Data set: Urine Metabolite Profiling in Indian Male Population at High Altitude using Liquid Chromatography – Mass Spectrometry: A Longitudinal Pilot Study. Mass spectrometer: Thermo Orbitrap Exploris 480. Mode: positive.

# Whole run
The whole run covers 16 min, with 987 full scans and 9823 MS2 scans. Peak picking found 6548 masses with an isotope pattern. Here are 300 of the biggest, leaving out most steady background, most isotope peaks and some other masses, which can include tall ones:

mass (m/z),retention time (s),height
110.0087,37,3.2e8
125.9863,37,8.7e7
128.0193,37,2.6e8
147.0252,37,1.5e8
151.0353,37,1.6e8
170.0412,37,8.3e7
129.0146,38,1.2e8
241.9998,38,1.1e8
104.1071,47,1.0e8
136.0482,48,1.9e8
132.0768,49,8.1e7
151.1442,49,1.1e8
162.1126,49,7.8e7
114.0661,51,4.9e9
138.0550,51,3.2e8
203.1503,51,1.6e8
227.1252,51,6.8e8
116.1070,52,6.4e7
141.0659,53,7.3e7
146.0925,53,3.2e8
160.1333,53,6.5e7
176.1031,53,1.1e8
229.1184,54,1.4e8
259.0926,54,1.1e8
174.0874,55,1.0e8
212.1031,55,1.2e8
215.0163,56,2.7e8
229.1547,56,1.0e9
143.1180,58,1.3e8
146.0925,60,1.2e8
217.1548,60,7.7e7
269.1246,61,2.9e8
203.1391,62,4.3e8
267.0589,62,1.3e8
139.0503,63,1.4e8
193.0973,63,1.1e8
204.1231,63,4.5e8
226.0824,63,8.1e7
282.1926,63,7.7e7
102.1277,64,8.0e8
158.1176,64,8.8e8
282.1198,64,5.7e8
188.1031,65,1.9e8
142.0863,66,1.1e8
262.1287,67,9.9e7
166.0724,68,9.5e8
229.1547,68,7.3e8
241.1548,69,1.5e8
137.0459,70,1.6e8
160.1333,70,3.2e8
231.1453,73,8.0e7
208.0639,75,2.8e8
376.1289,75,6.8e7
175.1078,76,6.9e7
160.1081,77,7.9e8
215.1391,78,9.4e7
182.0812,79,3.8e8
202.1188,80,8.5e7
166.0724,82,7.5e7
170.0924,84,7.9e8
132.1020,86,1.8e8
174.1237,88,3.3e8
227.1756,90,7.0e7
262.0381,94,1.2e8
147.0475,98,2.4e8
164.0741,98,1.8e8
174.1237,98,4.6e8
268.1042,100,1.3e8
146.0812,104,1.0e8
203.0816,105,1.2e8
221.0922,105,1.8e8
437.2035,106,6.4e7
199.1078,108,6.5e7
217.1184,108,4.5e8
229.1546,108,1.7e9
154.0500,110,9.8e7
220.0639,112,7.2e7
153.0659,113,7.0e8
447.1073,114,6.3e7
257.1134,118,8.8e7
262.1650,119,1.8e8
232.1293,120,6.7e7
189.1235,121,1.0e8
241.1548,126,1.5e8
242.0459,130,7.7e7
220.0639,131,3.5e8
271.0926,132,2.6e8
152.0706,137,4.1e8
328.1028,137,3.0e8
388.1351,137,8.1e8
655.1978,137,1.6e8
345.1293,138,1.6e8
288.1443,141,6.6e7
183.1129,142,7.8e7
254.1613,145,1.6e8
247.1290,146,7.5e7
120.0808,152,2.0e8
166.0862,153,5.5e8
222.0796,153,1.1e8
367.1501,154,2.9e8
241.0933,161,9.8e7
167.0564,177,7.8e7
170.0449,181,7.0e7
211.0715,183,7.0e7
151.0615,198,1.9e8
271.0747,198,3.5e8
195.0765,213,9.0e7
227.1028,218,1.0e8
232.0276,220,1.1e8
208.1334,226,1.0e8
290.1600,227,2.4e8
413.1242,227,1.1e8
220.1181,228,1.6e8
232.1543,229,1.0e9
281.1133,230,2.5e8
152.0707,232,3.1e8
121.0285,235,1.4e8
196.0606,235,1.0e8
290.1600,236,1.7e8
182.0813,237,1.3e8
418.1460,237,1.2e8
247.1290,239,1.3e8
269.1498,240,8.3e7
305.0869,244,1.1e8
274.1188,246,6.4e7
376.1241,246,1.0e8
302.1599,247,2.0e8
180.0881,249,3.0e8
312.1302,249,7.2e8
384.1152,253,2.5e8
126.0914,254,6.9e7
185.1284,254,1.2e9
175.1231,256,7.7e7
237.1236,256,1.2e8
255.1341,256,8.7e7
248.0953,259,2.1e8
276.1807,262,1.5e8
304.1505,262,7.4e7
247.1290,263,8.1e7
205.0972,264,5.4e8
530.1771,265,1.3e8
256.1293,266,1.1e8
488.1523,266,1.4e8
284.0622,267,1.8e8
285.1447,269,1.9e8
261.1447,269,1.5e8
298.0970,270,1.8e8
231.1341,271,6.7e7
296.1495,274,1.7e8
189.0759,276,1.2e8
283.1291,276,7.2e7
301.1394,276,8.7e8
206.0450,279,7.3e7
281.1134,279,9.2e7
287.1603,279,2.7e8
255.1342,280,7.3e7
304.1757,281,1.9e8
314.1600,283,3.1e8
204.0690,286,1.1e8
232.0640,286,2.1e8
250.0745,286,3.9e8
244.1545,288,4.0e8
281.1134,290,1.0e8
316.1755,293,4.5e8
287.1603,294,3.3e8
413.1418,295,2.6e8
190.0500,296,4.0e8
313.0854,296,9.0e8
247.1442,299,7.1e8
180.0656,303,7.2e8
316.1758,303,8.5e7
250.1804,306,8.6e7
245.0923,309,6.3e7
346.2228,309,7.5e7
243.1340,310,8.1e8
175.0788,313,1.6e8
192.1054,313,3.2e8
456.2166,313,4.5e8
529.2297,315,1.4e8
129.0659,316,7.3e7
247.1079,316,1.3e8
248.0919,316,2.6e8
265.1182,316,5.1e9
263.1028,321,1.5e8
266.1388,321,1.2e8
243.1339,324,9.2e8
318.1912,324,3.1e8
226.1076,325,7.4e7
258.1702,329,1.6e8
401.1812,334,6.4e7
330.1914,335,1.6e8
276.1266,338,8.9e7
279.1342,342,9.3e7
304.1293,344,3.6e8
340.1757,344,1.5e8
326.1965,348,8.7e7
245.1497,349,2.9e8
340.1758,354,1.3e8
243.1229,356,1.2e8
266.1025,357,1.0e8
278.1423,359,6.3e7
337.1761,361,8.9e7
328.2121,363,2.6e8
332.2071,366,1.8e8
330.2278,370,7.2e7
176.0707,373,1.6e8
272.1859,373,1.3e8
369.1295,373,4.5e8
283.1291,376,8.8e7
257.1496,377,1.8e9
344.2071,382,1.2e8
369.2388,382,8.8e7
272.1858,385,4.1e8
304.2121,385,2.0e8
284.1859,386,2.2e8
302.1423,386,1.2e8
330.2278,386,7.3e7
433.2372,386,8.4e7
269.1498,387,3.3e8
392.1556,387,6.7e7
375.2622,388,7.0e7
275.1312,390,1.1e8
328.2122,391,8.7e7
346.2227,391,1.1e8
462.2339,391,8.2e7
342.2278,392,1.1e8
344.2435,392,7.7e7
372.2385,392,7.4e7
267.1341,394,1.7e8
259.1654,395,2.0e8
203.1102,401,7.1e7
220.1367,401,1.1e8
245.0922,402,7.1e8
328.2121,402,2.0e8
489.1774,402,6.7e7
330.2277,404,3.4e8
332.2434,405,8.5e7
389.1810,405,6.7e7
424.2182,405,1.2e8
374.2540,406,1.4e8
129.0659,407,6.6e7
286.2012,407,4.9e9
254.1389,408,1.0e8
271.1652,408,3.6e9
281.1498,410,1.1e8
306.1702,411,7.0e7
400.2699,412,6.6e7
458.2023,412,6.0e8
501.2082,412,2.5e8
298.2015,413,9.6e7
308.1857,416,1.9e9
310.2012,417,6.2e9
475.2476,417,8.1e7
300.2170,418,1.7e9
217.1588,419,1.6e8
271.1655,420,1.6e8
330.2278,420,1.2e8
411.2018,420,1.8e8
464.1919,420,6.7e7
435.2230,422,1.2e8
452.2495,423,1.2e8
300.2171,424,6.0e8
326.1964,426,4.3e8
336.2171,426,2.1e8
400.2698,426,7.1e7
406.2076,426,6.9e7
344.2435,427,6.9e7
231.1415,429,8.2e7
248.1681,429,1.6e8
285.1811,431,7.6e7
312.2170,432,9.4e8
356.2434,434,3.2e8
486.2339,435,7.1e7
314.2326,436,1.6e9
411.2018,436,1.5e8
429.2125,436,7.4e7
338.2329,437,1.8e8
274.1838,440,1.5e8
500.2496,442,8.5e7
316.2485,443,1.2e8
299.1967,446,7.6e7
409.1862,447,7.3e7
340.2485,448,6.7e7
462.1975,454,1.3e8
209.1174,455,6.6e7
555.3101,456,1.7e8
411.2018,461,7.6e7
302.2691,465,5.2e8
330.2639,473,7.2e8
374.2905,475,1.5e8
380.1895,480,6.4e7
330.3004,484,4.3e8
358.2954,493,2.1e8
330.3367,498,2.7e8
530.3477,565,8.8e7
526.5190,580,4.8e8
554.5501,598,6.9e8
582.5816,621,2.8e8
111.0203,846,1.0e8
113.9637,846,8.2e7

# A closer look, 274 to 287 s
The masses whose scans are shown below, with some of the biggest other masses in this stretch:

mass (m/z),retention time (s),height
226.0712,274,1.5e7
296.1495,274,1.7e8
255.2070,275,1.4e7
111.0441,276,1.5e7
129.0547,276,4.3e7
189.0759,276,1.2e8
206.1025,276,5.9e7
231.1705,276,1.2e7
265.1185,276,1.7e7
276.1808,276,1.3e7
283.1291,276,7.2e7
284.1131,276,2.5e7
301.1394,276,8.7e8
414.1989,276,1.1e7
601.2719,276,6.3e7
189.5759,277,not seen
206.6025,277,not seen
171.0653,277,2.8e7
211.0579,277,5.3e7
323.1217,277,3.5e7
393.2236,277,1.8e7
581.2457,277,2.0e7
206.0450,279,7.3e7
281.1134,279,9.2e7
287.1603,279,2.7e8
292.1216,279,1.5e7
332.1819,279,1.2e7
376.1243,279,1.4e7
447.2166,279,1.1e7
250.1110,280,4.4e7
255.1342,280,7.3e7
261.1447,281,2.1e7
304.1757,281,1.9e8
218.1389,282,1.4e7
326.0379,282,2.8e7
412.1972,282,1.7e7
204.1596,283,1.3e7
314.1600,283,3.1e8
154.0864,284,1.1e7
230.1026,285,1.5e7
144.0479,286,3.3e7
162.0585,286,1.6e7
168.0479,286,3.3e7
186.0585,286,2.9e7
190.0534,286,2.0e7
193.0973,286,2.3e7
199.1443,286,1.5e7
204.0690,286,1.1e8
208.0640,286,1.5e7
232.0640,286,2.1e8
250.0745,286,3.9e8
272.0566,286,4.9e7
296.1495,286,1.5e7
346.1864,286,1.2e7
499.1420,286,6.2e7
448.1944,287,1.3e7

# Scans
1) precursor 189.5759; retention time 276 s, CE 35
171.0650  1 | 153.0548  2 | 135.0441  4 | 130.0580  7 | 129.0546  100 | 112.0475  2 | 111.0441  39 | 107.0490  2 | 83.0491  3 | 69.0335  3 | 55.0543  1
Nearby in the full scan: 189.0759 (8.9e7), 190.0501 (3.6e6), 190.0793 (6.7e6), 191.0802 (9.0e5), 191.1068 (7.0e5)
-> Not annotated.

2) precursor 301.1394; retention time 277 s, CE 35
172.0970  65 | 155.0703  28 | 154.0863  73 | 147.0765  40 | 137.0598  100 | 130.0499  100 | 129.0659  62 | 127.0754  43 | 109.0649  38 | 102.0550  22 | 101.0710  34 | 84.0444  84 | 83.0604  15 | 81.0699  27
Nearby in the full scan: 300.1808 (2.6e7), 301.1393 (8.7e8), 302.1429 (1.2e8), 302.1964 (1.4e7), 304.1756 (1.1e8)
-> Ion C13H21N2O6+, likely [M+H]+ of C13H20N2O6; structure open. Estimated probability 0.93.
Assigned peaks: 172.0970 = C8H14NO3+ loss of C5H7NO3 | 155.0703 = C8H11O3+ loss of C5H10N2O3 | 154.0863 = C8H12NO2+ loss of C5H9NO4 | 147.0765 = C5H11N2O3+ loss of C8H10O3 | 137.0598 = C8H9O2+ loss of C5H12N2O4 | 130.0499 = C5H8NO3+ loss of C8H13NO3 | 129.0659 = C5H9N2O2+ loss of C8H12O4 | 127.0754 = C7H11O2+ loss of C6H10N2O4 | 109.0649 = C7H9O+ loss of C6H12N2O5 | 102.0550 = C4H8NO2+ loss of C9H13NO4 | 101.0710 = C4H9N2O+ | 84.0444 = C4H6NO+ | 83.0604 = C4H7N2+ | 81.0699 = C6H9+

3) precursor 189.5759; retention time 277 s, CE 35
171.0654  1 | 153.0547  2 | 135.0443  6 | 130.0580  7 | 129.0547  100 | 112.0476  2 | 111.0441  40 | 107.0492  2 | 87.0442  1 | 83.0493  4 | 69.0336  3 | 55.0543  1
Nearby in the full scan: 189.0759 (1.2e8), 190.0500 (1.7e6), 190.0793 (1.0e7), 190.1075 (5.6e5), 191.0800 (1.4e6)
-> No confident match or formula.

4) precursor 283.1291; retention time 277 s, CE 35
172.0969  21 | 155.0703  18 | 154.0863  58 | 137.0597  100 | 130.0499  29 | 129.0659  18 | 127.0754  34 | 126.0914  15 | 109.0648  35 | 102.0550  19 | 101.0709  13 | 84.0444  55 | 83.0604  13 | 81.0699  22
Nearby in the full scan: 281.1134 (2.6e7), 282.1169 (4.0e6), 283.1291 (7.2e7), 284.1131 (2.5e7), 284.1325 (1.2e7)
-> Comes out with scan 2, and the two masses fit one molecule, C13H20N2O6, as [M+H]+ there and [M+H-H2O]+ here. So this ion is probably C13H19N2O5+.
Assigned peaks: 172.0969 = C8H14NO3+ loss of C5H5NO2 | 155.0703 = C8H11O3+ loss of C5H8N2O2 | 154.0863 = C8H12NO2+ loss of C5H7NO3 | 137.0597 = C8H9O2+ loss of C5H10N2O3 | 130.0499 = C5H8NO3+ loss of C8H11NO2 | 129.0659 = C5H9N2O2+ loss of C8H10O3 | 127.0754 = C7H11O2+ loss of C6H8N2O3 | 126.0914 = C7H12NO+ loss of C6H7NO4 | 109.0648 = C7H9O+ loss of C6H10N2O4 | 102.0550 = C4H8NO2+ loss of C9H11NO3 | 101.0709 = C4H9N2O+ loss of C9H10O4 | 84.0444 = C4H6NO+ loss of C9H13NO4 | 83.0604 = C4H7N2+ | 81.0699 = C6H9+

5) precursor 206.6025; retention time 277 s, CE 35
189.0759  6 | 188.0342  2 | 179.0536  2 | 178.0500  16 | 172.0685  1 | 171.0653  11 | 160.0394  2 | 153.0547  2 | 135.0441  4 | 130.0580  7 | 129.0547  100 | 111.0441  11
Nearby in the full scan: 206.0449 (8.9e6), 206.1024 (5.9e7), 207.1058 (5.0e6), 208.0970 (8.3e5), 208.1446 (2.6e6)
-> Not annotated.

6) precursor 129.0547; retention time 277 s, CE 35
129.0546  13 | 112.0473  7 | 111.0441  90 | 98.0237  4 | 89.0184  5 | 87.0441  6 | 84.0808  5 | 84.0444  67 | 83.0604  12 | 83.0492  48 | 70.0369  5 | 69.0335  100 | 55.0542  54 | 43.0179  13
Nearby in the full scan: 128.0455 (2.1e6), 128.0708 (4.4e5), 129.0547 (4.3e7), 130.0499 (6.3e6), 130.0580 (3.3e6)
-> Ion formula C6H9O3+; adduct and structure open. Possibly formed in the source. Estimated probability 1.00.
Assigned peaks: 129.0546 = C6H9O3+ (precursor) | 111.0441 = C6H7O2+ loss of H2O | 87.0441 = C4H7O2+ loss of C2H2O | 83.0492 = C5H7O+ loss of CH2O2 | 69.0335 = C4H5O+ loss of C2H4O2 | 55.0542 = C4H7+ loss of C2H2O3 | 43.0179 = C2H3O+ loss of C4H6O2

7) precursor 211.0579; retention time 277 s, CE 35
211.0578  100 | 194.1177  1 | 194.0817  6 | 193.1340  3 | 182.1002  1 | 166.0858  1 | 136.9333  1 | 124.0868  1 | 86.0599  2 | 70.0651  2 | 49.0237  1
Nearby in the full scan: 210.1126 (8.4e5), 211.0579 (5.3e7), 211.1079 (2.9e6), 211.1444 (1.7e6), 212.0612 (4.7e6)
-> No confident match or formula.

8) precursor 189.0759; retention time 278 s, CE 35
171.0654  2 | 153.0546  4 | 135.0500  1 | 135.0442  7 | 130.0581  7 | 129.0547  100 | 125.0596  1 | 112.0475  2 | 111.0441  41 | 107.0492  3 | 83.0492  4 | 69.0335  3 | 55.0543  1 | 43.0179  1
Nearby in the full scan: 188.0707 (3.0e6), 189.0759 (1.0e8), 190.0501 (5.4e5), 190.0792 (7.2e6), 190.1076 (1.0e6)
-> Ion C8H13O5+, likely [M+H]+ of C8H12O5; structure open. Estimated probability 0.73.
Assigned peaks: 135.0442 = C8H7O2+ loss of 3 H2O | 129.0547 = C6H9O3+ loss of C2H4O2 | 111.0441 = C6H7O2+ loss of C2H6O3
Candidates for C8H12O5 [M+H]+, with the chance of each: 2-[(2S,5R)-5-(carboxymethyl)oxolan-2-yl]acetic acid, O=C(O)CC1CCC(CC(=O)O)O1 41% | none of these 59%

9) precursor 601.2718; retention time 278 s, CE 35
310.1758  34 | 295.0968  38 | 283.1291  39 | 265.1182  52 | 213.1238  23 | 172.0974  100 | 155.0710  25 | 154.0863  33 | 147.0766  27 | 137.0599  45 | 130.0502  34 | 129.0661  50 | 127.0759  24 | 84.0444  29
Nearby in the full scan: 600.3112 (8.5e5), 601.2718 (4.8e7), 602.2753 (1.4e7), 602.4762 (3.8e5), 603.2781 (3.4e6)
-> Comes out with scan 2, and together they fit one molecule, C13H20N2O6, as [M+H]+ there and [2M+H]+ here. So this ion is probably C26H41N4O12+.
Assigned peaks: 310.1758 = C15H24N3O4+ | 295.0968 = C18H15O4+ | 283.1291 = C13H19N2O5+ | 265.1182 = C13H17N2O4+ | 213.1238 = C10H17N2O3+ | 172.0974 = C8H14NO3+ | 155.0710 = C8H11O3+ | 154.0863 = C8H12NO2+ | 147.0766 = C5H11N2O3+ | 137.0599 = C8H9O2+ | 130.0502 = C5H8NO3+ | 129.0661 = C5H9N2O2+ | 127.0759 = C7H11O2+ | 84.0444 = C4H6NO+

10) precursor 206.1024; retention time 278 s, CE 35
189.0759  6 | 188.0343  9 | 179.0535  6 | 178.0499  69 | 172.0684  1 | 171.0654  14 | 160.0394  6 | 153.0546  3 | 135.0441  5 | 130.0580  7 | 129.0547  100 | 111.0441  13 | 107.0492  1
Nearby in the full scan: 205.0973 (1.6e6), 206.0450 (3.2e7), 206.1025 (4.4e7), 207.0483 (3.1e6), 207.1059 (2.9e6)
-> Elutes with scan 8, and together they fit one molecule, C8H12O5, as [M+H]+ there and [M+NH4]+ here. So this ion is probably C8H16NO5+.
Assigned peaks: 189.0759 = C8H13O5+ loss of NH3 | 171.0654 = C8H11O4+ loss of H2O + NH3 | 135.0441 = C8H7O2+ | 129.0547 = C6H9O3+ loss of C2H7NO2 | 111.0441 = C6H7O2+

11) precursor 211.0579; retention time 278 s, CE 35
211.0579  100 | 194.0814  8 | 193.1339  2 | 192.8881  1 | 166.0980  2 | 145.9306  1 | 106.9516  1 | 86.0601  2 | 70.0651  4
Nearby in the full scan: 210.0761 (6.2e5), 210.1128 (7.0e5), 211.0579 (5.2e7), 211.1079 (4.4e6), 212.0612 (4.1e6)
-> Elutes with scan 8, and the two masses fit one molecule, C8H12O5, as [M+H]+ there and [M+Na]+ here. Going by this scan only: No confident match or formula.

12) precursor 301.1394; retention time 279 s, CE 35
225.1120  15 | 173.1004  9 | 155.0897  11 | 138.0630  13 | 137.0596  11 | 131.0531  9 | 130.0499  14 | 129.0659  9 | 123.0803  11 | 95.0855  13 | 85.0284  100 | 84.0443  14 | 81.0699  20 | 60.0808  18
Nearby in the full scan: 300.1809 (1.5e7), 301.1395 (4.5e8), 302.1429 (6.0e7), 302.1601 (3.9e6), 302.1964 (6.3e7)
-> Tentative composition C13H21N2O6+. Estimated probability 0.81.
Assigned peaks: 225.1120 = C12H17O4+ loss of CH4N2O2 | 137.0596 = C8H9O2+ loss of C5H12N2O4 | 130.0499 = C5H8NO3+ loss of C8H13NO3 | 129.0659 = C5H9N2O2+ loss of C8H12O4 | 123.0803 = C8H11O+ loss of C5H10N2O5 | 95.0855 = C7H11+ | 85.0284 = C4H5O2+ | 84.0443 = C4H6NO+ | 81.0699 = C6H9+ | 60.0808 = C3H10N+

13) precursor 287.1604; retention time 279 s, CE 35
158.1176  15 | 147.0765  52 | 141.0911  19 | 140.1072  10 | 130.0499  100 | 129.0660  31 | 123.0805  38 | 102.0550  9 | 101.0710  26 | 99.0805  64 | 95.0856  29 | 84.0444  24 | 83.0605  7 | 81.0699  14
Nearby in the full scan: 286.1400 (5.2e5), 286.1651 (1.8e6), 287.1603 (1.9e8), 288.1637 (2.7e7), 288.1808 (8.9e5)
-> Ion C13H23N2O5+, likely [M+H]+ of C13H22N2O5; structure open. Estimated probability 0.81. Likely class: Carboxylic acids and derivatives.
Assigned peaks: 158.1176 = C8H16NO2+ loss of C5H7NO3 | 147.0765 = C5H11N2O3+ loss of C8H12O2 | 141.0911 = C8H13O2+ loss of C5H10N2O3 | 140.1072 = C8H14NO+ loss of C5H9NO4 | 130.0499 = C5H8NO3+ loss of C8H15NO2 | 129.0660 = C5H9N2O2+ loss of C8H14O3 | 123.0805 = C8H11O+ loss of C5H12N2O4 | 102.0550 = C4H8NO2+ loss of C9H15NO3 | 101.0710 = C4H9N2O+ loss of C9H14O4 | 99.0805 = C6H11O+ loss of C7H12N2O4 | 95.0856 = C7H11+ loss of C6H12N2O5 | 84.0444 = C4H6NO+ | 83.0605 = C4H7N2+ | 81.0699 = C6H9+

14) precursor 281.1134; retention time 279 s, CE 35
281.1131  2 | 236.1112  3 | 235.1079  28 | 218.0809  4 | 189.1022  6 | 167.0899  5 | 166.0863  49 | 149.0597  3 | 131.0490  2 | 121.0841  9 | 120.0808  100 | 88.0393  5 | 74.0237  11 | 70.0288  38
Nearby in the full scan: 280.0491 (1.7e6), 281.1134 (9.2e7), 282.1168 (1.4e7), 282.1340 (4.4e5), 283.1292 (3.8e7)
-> Tentatively beta-aspartyl-phenylalanine, NC(CC(=O)NC(Cc1ccccc1)C(=O)O)C(=O)O (C13H16N2O5, [M+H]+). Estimated probability 0.62.
Assigned peaks: 281.1131 = C13H17N2O5+ (precursor) | 235.1079 = C12H15N2O3+ loss of CH2O2 | 189.1022 = C11H13N2O+ loss of C2H4O4 | 166.0863 = C9H12NO2+ loss of C4H5NO3 | 120.0808 = C8H10N+ loss of C5H7NO5 | 88.0393 = C3H6NO2+ loss of C10H11NO3 | 74.0237 = C2H4NO2+ | 70.0288 = C3H4NO+
Candidates for C13H16N2O5 [M+H]+, with the chance of each: beta-aspartyl-phenylalanine, NC(CC(=O)NC(Cc1ccccc1)C(=O)O)C(=O)O 62% | Asp-Phe, NC(CC(=O)O)C(=O)NC(Cc1ccccc1)C(=O)O 5% | none of these 33%

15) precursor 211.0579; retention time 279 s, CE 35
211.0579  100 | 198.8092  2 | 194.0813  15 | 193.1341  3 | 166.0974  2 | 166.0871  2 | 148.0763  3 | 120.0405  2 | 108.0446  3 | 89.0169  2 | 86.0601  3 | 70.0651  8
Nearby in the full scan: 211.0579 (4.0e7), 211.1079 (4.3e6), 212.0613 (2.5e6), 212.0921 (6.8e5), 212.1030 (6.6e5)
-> Appears at about the same time as scan 8, and the two masses fit one molecule, C8H12O5, as [M+H]+ there and [M+Na]+ here. Going by this scan only: Low-mass fragments fit 108.0446 C6H6NO+.

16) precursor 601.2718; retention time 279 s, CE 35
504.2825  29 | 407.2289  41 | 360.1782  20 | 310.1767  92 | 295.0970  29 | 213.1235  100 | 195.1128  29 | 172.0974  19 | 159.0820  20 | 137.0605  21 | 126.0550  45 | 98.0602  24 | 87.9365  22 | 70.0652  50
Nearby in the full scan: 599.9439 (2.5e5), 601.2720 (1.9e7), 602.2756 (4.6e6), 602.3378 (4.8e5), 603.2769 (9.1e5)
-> Comes out with scan 2, and together they fit one molecule, C13H20N2O6, as [M+H]+ there and [2M+H]+ here. So this ion is probably C26H41N4O12+.
Assigned peaks: 360.1782 = C17H28O8+• | 310.1767 = C15H24N3O4+ | 213.1235 = C10H17N2O3+ | 195.1128 = C10H15N2O2+ | 172.0974 = C8H14NO3+ | 137.0605 = C8H9O2+ | 126.0550 = C6H8NO2+ | 98.0602 = C5H8NO+ | 70.0652 = C4H8N+

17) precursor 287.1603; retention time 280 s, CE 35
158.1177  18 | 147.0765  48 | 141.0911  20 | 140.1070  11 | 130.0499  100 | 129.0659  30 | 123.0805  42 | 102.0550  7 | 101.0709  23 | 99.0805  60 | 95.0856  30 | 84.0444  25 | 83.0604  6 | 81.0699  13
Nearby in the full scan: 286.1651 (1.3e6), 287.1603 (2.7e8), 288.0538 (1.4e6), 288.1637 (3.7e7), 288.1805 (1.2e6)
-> Ion C13H23N2O5+, likely [M+H]+ of C13H22N2O5; structure open. Estimated probability 0.81.
Assigned peaks: 158.1177 = C8H16NO2+ loss of C5H7NO3 | 147.0765 = C5H11N2O3+ loss of C8H12O2 | 141.0911 = C8H13O2+ loss of C5H10N2O3 | 140.1070 = C8H14NO+ loss of C5H9NO4 | 130.0499 = C5H8NO3+ loss of C8H15NO2 | 129.0659 = C5H9N2O2+ loss of C8H14O3 | 123.0805 = C8H11O+ loss of C5H12N2O4 | 102.0550 = C4H8NO2+ loss of C9H15NO3 | 101.0709 = C4H9N2O+ loss of C9H14O4 | 99.0805 = C6H11O+ loss of C7H12N2O4 | 95.0856 = C7H11+ loss of C6H12N2O5 | 84.0444 = C4H6NO+ | 83.0604 = C4H7N2+ | 81.0699 = C6H9+

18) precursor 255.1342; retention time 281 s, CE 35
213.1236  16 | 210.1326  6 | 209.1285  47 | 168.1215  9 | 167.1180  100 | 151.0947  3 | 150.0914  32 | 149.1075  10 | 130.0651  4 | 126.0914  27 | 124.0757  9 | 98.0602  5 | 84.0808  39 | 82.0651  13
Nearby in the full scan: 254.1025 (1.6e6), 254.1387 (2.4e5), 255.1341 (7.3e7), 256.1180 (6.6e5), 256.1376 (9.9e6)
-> Ion C12H19N2O4+, likely [M+H]+ of C12H18N2O4; structure open. Estimated probability 0.82.
Assigned peaks: 213.1236 = C10H17N2O3+ loss of C2H2O | 209.1285 = C11H17N2O2+ loss of CH2O2 | 167.1180 = C9H15N2O+ loss of C3H4O3 | 150.0914 = C9H12NO+ loss of C3H7NO3 | 149.1075 = C9H13N2+ loss of C3H6O4 | 130.0651 = C9H8N+ | 126.0914 = C7H12NO+ loss of C5H7NO3 | 124.0757 = C7H10NO+ loss of C5H9NO3 | 98.0602 = C5H8NO+ loss of C7H11NO3 | 84.0808 = C5H10N+ loss of C7H9NO4 | 82.0651 = C5H8N+ loss of C7H11NO4
Candidates for C12H18N2O4 [M+H]+, with the chance of each: 2-acetamido-6-(5-oxo-2H-pyrrol-1-yl)hexanoic acid, CC(=O)NC(CCCCN1CC=CC1=O)C(=O)O 43% | Pyridosine, Cc1cc(=O)c(O)cn1CCCCC(N)C(=O)O 7% | CC#CC(=O)NCCCCC(NC(C)=O)C(=O)O (in silico) 4% | none of these 46%

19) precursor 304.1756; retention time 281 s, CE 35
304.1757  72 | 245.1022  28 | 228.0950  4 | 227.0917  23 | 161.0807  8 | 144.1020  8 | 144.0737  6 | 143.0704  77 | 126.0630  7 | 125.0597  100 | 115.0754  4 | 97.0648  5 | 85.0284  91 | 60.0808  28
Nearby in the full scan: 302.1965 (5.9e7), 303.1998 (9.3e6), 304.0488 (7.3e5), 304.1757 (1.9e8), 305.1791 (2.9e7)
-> Fragments are those of a acylcarnitine. Mass fits CAR 7:1;O2, C14H25NO6, as [M+H]+. The places of the oxygens and of any double bond are not determined.
Assigned peaks: 304.1757 = C14H26NO6+ (precursor) | 245.1022 = C11H17O6+ loss of C3H9N | 227.0917 = C11H15O5+ | 161.0807 = C7H13O4+ loss of C7H13NO2 | 144.1020 = C7H14NO2+ loss of C7H12O4 | 143.0704 = C7H11O3+ loss of C7H15NO3 | 125.0597 = C7H9O2+ loss of C7H17NO4 | 97.0648 = C6H9O+ | 85.0284 = C4H5O2+ | 60.0808 = C3H10N+

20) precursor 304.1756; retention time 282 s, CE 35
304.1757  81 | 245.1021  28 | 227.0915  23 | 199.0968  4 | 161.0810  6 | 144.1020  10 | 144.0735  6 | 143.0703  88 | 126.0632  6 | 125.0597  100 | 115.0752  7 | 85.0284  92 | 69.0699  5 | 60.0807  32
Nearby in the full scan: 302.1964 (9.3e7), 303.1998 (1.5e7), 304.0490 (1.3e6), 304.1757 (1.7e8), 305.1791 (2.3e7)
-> [M+H]+ of CAR 7:1;O2, C14H25NO6 (rule-based lipid annotation).
Assigned peaks: 304.1757 = C14H26NO6+ (precursor) | 245.1021 = C11H17O6+ loss of C3H9N | 227.0915 = C11H15O5+ | 161.0810 = C7H13O4+ loss of C7H13NO2 | 144.1020 = C7H14NO2+ loss of C7H12O4 | 143.0703 = C7H11O3+ loss of C7H15NO3 | 125.0597 = C7H9O2+ loss of C7H17NO4 | 115.0752 = C6H11O2+ loss of C8H15NO4 | 85.0284 = C4H5O2+ | 69.0699 = C5H9+ | 60.0807 = C3H10N+

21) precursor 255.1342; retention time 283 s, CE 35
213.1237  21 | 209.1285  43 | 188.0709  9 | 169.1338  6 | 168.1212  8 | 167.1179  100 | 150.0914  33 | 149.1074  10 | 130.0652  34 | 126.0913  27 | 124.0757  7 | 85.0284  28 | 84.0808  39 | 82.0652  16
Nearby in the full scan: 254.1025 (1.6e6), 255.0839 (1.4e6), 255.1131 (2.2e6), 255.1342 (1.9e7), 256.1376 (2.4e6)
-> Ion C12H19N2O4+, likely [M+H]+ of C12H18N2O4; structure open. Estimated probability 0.85.
Assigned peaks: 213.1237 = C10H17N2O3+ loss of C2H2O | 209.1285 = C11H17N2O2+ loss of CH2O2 | 188.0709 = C11H10NO2+ | 169.1338 = C9H17N2O+ loss of C3H2O3 | 167.1179 = C9H15N2O+ loss of C3H4O3 | 150.0914 = C9H12NO+ loss of C3H7NO3 | 149.1074 = C9H13N2+ loss of C3H6O4 | 130.0652 = C9H8N+ | 126.0913 = C7H12NO+ loss of C5H7NO3 | 124.0757 = C7H10NO+ loss of C5H9NO3 | 85.0284 = C4H5O2+ loss of C8H14N2O2 | 84.0808 = C5H10N+ loss of C7H9NO4 | 82.0652 = C5H8N+ loss of C7H11NO4
Candidates for C12H18N2O4 [M+H]+, with the chance of each: 2-acetamido-6-(5-oxo-2H-pyrrol-1-yl)hexanoic acid, CC(=O)NC(CCCCN1CC=CC1=O)C(=O)O 31% | CC#CC(=O)NCCCCC(NC(C)=O)C(=O)O (in silico) 3% | none of these 66%

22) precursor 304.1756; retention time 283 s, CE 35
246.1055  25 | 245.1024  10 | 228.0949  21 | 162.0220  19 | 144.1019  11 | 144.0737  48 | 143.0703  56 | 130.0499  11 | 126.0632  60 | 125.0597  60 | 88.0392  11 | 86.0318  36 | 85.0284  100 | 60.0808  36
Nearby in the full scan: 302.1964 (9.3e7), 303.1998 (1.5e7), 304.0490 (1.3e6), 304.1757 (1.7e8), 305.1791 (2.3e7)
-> [M+H]+ of CAR 7:1;O2, C14H25NO6 (rule-based lipid annotation). Only the carbons, unsaturation and extra oxygens of the chain are known.
Assigned peaks: 245.1024 = C11H17O6+ loss of C3H9N | 144.1019 = C7H14NO2+ loss of C7H12O4 | 143.0703 = C7H11O3+ loss of C7H15NO3 | 130.0499 = C5H8NO3+ loss of C9H18O3 | 125.0597 = C7H9O2+ loss of C7H17NO4 | 85.0284 = C4H5O2+ | 60.0808 = C3H10N+

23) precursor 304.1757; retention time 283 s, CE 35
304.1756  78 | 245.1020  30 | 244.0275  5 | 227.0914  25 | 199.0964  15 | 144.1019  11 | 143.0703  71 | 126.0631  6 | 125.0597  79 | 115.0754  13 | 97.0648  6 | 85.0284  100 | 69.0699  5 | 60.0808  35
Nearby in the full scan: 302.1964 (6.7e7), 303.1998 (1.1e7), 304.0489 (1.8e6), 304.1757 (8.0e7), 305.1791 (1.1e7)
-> Level 3: CAR 7:1;O2 | C14H25NO6 | [M+H]+.
Assigned peaks: 304.1756 = C14H26NO6+ (precursor) | 245.1020 = C11H17O6+ loss of C3H9N | 227.0914 = C11H15O5+ | 199.0964 = C10H15O4+ loss of C4H11NO2 | 144.1019 = C7H14NO2+ loss of C7H12O4 | 143.0703 = C7H11O3+ loss of C7H15NO3 | 125.0597 = C7H9O2+ loss of C7H17NO4 | 115.0754 = C6H11O2+ loss of C8H15NO4 | 97.0648 = C6H9O+ | 85.0284 = C4H5O2+ | 69.0699 = C5H9+ | 60.0808 = C3H10N+

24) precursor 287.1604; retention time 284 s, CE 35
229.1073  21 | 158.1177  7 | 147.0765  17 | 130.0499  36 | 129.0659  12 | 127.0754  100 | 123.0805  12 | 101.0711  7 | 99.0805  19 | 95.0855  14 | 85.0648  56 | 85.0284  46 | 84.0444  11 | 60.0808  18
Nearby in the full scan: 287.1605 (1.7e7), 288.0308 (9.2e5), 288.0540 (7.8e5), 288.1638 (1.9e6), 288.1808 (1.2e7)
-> Tentative composition C13H23N2O5+. Estimated probability 0.83.
Assigned peaks: 229.1073 = C11H17O5+ loss of C2H6N2 | 158.1177 = C8H16NO2+ loss of C5H7NO3 | 147.0765 = C5H11N2O3+ loss of C8H12O2 | 130.0499 = C5H8NO3+ loss of C8H15NO2 | 129.0659 = C5H9N2O2+ loss of C8H14O3 | 127.0754 = C7H11O2+ loss of C6H12N2O3 | 123.0805 = C8H11O+ loss of C5H12N2O4 | 101.0711 = C4H9N2O+ loss of C9H14O4 | 99.0805 = C6H11O+ loss of C7H12N2O4 | 95.0855 = C7H11+ loss of C6H12N2O5 | 85.0648 = C5H9O+ | 85.0284 = C4H5O2+ | 84.0444 = C4H6NO+ | 60.0808 = C3H10N+

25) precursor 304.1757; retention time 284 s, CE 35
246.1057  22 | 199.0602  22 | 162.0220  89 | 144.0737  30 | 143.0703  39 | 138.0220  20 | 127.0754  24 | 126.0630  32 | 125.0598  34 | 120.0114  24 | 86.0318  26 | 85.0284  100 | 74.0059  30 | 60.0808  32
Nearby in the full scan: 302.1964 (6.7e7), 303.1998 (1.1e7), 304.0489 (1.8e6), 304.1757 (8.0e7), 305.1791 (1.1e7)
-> Fragments are those of a acylcarnitine. Mass fits CAR 7:1;O2, C14H25NO6, as [M+H]+.
Assigned peaks: 143.0703 = C7H11O3+ loss of C7H15NO3 | 127.0754 = C7H11O2+ loss of C7H15NO4 | 125.0598 = C7H9O2+ loss of C7H17NO4 | 85.0284 = C4H5O2+ | 60.0808 = C3H10N+

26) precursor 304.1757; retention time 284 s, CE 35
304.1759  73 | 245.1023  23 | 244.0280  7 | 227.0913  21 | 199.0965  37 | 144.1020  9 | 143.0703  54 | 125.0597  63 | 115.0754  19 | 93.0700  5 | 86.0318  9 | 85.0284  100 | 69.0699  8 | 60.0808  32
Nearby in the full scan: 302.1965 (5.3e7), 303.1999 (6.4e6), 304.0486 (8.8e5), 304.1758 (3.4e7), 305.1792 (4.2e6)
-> Lipid: CAR 7:1;O2 (C14H25NO6, [M+H]+).
Assigned peaks: 304.1759 = C14H26NO6+ (precursor) | 245.1023 = C11H17O6+ loss of C3H9N | 227.0913 = C11H15O5+ | 199.0965 = C10H15O4+ loss of C4H11NO2 | 144.1020 = C7H14NO2+ loss of C7H12O4 | 143.0703 = C7H11O3+ loss of C7H15NO3 | 125.0597 = C7H9O2+ loss of C7H17NO4 | 115.0754 = C6H11O2+ loss of C8H15NO4 | 93.0700 = C7H9+ | 85.0284 = C4H5O2+ | 69.0699 = C5H9+ | 60.0808 = C3H10N+

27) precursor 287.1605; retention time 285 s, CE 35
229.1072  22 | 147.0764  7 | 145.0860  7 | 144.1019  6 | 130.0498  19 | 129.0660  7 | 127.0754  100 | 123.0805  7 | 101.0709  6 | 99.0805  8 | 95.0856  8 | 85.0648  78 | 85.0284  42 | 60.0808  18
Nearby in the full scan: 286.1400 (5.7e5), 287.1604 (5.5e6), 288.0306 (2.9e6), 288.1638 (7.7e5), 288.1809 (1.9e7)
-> Tentative composition C13H23N2O5+. Estimated probability 0.83. Likely class: Carboxylic acids and derivatives.
Assigned peaks: 229.1072 = C11H17O5+ loss of C2H6N2 | 147.0764 = C5H11N2O3+ loss of C8H12O2 | 145.0860 = C7H13O3+ loss of C6H10N2O2 | 144.1019 = C7H14NO2+ loss of C6H9NO3 | 130.0498 = C5H8NO3+ loss of C8H15NO2 | 129.0660 = C5H9N2O2+ loss of C8H14O3 | 127.0754 = C7H11O2+ loss of C6H12N2O3 | 123.0805 = C8H11O+ loss of C5H12N2O4 | 101.0709 = C4H9N2O+ loss of C9H14O4 | 99.0805 = C6H11O+ loss of C7H12N2O4 | 95.0856 = C7H11+ loss of C6H12N2O5 | 85.0648 = C5H9O+ | 85.0284 = C4H5O2+ | 60.0808 = C3H10N+

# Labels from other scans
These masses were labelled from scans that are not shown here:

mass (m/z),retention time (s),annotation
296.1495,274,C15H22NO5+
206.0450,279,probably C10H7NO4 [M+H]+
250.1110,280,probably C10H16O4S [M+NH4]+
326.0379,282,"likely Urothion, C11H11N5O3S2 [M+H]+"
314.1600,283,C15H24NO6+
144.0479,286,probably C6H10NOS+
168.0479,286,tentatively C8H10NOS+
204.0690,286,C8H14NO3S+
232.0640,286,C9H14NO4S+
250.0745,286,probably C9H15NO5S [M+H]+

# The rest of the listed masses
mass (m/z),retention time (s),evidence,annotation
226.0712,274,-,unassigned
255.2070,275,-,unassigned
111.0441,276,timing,probably an in-source fragment of the molecule that gives 189.0759 (C8H12O5)
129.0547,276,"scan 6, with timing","C6H9O3+, probably an in-source fragment of the molecule that gives 189.0759 (C8H12O5)"
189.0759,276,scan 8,probably C8H12O5 [M+H]+
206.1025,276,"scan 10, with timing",probably [M+NH4]+ of the molecule that gives 189.0759 (C8H12O5)
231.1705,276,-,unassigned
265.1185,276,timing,probably [M+H-2H2O]+ of the molecule that gives 301.1394 (C13H20N2O6)
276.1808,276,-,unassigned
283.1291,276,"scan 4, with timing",probably [M+H-H2O]+ of the molecule that gives 301.1394 (C13H20N2O6)
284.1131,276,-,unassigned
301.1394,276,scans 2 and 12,probably C13H20N2O6 [M+H]+
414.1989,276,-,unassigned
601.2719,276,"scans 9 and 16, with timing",probably [2M+H]+ of the molecule that gives 301.1394 (C13H20N2O6)
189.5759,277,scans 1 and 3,unassigned
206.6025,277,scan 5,unassigned
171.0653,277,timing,probably [M+H-H2O]+ of the molecule that gives 189.0759 (C8H12O5)
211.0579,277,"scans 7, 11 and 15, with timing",probably [M+Na]+ of the molecule that gives 189.0759 (C8H12O5)
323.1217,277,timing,probably [M+Na]+ of the molecule that gives 301.1394 (C13H20N2O6)
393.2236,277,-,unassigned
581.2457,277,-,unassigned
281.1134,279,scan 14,"tentatively beta-aspartyl-phenylalanine, C13H16N2O5 [M+H]+"
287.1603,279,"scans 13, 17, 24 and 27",probably C13H22N2O5 [M+H]+
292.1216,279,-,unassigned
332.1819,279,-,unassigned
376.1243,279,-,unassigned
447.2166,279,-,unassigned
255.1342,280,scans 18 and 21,probably C12H18N2O4 [M+H]+
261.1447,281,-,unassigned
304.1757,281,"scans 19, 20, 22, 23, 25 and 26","CAR 7:1;O2, C14H25NO6 [M+H]+"
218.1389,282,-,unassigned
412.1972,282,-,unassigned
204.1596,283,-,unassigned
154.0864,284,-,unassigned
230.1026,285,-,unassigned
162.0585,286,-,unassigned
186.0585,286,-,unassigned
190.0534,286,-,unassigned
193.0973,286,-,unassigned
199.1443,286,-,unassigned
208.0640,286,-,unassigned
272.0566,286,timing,probably [M+Na]+ of the molecule that gives 250.0745 (C9H15NO5S)
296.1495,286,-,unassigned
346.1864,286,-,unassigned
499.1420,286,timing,probably [2M+H]+ of the molecule that gives 250.0745 (C9H15NO5S)
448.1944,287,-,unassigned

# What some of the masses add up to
- At 276 s, 5 masses probably come from one molecule, C13H20N2O6: 301.1394 [M+H]+, 323.1217 [M+Na]+, 283.1291 [M+H-H2O]+, 265.1185 [M+H-2H2O]+ and 601.2719 [2M+H]+.
- At 276 s, 6 masses probably come from one molecule, C8H12O5: 189.0759 [M+H]+, 211.0579 [M+Na]+, 206.1025 [M+NH4]+, 171.0653 [M+H-H2O]+, 111.0441 fragment and 129.0547 fragment.
- At 286 s, 3 masses probably come from one molecule, C9H15NO5S: 250.0745 [M+H]+, 272.0566 [M+Na]+ and 499.1420 [2M+H]+.